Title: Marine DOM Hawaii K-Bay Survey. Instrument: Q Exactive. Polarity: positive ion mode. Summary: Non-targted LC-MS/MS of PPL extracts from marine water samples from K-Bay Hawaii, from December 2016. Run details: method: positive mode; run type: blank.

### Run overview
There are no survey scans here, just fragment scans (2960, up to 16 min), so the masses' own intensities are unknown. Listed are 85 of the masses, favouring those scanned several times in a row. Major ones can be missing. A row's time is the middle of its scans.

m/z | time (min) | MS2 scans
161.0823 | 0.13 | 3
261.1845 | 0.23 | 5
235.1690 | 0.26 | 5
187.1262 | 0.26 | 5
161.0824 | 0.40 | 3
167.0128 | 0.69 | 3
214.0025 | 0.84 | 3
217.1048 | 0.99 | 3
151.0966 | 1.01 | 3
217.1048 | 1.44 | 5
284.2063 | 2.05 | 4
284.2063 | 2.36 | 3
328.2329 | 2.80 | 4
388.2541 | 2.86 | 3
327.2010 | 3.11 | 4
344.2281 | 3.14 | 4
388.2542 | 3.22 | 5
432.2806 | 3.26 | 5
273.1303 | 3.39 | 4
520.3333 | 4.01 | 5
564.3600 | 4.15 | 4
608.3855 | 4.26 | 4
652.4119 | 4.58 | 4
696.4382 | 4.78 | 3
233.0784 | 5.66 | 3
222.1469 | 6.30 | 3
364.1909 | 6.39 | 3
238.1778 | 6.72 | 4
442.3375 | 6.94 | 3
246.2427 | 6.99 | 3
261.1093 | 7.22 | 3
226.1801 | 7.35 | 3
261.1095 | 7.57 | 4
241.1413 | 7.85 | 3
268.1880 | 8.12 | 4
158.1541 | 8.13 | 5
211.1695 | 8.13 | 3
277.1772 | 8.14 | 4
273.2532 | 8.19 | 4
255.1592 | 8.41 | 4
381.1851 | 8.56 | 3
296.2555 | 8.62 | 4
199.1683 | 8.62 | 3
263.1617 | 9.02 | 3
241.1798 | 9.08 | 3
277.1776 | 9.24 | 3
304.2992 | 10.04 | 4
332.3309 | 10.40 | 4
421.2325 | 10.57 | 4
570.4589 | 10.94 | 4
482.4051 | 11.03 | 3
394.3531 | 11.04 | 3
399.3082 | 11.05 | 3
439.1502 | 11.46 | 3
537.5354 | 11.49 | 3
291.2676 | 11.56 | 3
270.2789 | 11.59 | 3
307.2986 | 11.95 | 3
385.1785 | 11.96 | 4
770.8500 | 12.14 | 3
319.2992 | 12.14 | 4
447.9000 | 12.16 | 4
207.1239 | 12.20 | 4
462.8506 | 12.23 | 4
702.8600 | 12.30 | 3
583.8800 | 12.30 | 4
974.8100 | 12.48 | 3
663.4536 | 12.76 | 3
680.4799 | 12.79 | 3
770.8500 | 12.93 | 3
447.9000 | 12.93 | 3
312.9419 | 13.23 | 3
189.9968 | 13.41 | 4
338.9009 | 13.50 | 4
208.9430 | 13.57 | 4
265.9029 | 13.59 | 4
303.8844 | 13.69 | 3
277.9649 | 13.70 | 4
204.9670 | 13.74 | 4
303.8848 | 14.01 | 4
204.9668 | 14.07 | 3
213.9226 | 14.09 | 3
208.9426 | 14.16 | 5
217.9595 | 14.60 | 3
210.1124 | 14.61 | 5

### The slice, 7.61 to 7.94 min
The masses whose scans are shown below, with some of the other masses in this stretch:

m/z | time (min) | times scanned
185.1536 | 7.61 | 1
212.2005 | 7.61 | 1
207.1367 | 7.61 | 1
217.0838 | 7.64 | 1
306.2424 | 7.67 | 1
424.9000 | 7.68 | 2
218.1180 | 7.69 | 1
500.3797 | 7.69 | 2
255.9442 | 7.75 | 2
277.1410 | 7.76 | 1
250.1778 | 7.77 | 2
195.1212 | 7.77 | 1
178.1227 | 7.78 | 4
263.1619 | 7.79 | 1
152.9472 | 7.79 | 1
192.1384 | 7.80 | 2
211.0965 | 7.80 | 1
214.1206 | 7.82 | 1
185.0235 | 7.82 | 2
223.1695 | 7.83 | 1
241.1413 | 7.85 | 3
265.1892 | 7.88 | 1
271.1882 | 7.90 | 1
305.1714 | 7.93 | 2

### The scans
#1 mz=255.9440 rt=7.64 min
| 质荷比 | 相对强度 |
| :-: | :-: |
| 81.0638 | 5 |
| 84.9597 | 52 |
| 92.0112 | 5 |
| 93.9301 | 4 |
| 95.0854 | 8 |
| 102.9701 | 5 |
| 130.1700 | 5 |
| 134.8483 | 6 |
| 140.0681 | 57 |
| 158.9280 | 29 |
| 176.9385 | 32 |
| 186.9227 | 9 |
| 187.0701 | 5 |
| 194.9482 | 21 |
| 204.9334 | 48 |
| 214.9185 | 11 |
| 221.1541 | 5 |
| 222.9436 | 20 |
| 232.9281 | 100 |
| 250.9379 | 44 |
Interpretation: Reads as inorganic or metal-containing ion. (p = 0.80)

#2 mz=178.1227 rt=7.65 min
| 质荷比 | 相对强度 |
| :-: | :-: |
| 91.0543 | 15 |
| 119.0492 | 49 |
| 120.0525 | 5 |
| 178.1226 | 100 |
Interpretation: Ion formula C11H16NO+; adduct and structure open. (p = 1.00).
Peak assignments:
- 91.0543 = C7H7+
- 119.0492 = C8H7O+
- 178.1226 = C11H16NO+ precursor

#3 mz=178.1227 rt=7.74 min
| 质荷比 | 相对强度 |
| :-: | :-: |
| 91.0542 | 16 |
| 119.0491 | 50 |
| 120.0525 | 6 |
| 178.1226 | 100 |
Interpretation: Ion formula C11H16NO+; adduct and structure open. (p = 1.00).
Peak assignments:
- 91.0542 = C7H7+
- 119.0491 = C8H7O+
- 178.1226 = C11H16NO+ precursor

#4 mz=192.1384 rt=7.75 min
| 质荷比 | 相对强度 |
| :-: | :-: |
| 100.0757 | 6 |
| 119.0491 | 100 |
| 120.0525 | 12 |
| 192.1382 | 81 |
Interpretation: Ion formula C12H18NO+; adduct and structure open. (p = 1.00). Likely class: Benzene and substituted derivatives.
Peak assignments:
- 100.0757 = C5H10NO+
- 119.0491 = C8H7O+
- 192.1382 = C12H18NO+ precursor

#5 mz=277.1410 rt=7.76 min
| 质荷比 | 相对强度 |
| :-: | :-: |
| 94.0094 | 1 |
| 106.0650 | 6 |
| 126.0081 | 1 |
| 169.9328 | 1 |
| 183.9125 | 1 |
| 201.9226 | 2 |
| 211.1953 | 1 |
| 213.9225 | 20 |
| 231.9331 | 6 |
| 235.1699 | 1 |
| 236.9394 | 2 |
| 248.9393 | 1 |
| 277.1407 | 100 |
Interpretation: Reads as inorganic or metal-containing ion. (p = 0.80)

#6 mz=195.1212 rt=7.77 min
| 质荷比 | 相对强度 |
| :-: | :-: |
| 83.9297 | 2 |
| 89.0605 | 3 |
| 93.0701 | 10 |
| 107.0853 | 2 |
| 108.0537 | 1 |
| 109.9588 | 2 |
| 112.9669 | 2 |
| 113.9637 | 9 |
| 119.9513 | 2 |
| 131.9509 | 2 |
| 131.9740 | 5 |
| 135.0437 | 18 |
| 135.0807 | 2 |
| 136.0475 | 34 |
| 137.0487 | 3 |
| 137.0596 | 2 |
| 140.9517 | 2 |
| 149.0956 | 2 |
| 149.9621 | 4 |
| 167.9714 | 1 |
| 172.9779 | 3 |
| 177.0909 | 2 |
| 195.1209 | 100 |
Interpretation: Best ion formula, uncertain: C11H16NO2+. What was isolated is the M+1 isotope of that ion.

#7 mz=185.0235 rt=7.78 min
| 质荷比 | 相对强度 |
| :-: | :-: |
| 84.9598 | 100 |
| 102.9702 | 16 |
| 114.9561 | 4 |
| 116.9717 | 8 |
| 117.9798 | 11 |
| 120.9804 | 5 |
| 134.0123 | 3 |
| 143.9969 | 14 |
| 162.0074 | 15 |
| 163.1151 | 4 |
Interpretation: Reads as calcium adduct ion (CaC5H9N2O3+). (p = 0.93)

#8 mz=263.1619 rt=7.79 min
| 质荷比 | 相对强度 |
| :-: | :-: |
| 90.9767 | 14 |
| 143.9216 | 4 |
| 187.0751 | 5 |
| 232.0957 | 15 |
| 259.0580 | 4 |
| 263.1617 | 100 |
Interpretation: Best ion formula, uncertain: C14H24NaO3+. This ion alone may not settle the call.

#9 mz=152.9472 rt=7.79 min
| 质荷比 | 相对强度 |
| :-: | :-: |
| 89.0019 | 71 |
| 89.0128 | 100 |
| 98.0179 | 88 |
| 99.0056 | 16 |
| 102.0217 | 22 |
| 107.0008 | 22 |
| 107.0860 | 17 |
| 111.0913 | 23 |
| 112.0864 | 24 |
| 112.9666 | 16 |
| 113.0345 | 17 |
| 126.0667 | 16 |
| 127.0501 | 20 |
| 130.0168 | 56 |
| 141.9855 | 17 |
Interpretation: Formula: undetermined. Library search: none.

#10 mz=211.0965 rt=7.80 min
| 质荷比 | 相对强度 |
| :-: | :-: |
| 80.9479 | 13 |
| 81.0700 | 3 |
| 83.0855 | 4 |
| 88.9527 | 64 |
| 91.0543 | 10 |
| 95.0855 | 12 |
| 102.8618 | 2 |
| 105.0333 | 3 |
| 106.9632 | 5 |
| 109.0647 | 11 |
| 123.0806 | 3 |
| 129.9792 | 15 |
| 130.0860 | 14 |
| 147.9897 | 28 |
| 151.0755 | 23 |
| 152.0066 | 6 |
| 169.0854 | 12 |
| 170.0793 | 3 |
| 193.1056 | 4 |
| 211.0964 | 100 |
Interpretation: Best ion formula, uncertain: C11H15O4+.

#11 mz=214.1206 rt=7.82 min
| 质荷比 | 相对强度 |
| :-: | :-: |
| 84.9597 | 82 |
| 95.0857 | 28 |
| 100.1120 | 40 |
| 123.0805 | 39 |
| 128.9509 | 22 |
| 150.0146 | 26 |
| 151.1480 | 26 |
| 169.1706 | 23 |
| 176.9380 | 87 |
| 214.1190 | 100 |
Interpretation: Ion formula C12H17NNaO+; adduct and structure open. This ion alone may not settle the call.

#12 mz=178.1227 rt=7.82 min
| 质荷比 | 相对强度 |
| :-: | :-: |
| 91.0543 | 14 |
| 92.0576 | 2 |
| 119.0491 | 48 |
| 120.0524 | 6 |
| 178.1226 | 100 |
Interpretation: Ion formula C11H16NO+; adduct and structure open. (p = 1.00).
Peak assignments:
- 91.0543 = C7H7+
- 119.0491 = C8H7O+
- 178.1226 = C11H16NO+ precursor

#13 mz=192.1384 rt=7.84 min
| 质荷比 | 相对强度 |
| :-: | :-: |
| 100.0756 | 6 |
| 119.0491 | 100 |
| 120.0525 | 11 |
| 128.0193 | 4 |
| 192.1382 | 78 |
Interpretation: Ion formula C12H18NO+; adduct and structure open. (p = 1.00). Likely class: Benzene and substituted derivatives.
Peak assignments:
- 100.0756 = C5H10NO+
- 119.0491 = C8H7O+
- 192.1382 = C12H18NO+ precursor

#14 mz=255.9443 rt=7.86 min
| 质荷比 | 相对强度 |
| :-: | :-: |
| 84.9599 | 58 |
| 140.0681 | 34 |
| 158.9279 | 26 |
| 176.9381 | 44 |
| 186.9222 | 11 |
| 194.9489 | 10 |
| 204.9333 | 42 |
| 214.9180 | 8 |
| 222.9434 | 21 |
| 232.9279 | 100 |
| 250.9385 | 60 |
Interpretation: Reads as inorganic or metal-containing ion. (p = 0.80)

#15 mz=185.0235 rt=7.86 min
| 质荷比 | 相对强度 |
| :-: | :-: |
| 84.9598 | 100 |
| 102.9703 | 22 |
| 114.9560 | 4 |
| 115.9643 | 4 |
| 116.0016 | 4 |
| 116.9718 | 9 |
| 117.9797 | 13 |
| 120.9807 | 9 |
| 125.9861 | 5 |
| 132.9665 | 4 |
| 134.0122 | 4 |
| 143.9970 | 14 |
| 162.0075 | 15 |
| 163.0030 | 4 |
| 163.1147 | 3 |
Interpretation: Reads as calcium adduct ion (CaC5H9N2O3+). (p = 0.93)

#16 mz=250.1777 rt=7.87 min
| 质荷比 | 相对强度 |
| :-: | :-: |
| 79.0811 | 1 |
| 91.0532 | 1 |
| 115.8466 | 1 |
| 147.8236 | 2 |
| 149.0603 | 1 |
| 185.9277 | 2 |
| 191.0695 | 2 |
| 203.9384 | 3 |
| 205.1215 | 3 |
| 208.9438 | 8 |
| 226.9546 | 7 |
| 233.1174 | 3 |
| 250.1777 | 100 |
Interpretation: Ion formula C13H25NNaO2+; adduct and structure open. This ion alone may not settle the call.

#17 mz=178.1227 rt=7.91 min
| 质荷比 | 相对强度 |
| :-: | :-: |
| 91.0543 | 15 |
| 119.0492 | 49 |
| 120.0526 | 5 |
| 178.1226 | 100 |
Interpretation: Ion formula C11H16NO+; adduct and structure open. (p = 1.00).
Peak assignments:
- 91.0543 = C7H7+
- 119.0492 = C8H7O+
- 178.1226 = C11H16NO+ precursor

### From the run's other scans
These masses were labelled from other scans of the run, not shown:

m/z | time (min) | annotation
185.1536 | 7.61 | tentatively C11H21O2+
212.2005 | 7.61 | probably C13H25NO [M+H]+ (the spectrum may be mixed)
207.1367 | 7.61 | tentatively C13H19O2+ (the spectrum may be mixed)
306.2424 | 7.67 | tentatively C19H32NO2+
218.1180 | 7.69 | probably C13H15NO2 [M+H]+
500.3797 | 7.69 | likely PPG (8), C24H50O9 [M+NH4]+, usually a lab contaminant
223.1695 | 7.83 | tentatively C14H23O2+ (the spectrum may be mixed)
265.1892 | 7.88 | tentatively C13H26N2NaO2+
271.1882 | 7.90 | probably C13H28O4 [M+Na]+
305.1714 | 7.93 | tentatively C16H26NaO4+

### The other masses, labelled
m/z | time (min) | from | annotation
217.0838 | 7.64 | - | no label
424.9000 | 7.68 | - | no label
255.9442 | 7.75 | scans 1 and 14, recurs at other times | probably an inorganic or metal-containing ion (perhaps background, or a peak's tail)
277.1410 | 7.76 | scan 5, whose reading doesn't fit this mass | no label
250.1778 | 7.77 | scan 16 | probably C13H25NNaO2+
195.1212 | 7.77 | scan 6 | perhaps an isotope peak of C11H16NO2+
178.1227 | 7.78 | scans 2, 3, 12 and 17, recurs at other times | C11H16NO+ (perhaps background, or a peak's tail)
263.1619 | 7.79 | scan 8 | tentatively C14H24NaO3+
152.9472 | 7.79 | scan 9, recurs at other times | no label (perhaps background, or a peak's tail)
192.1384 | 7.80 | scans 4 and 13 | C12H18NO+
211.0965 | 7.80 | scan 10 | tentatively C11H15O4+
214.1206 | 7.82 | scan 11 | probably C12H17NNaO+
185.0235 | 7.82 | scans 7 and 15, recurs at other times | probably a calcium adduct ion (perhaps background, or a peak's tail)
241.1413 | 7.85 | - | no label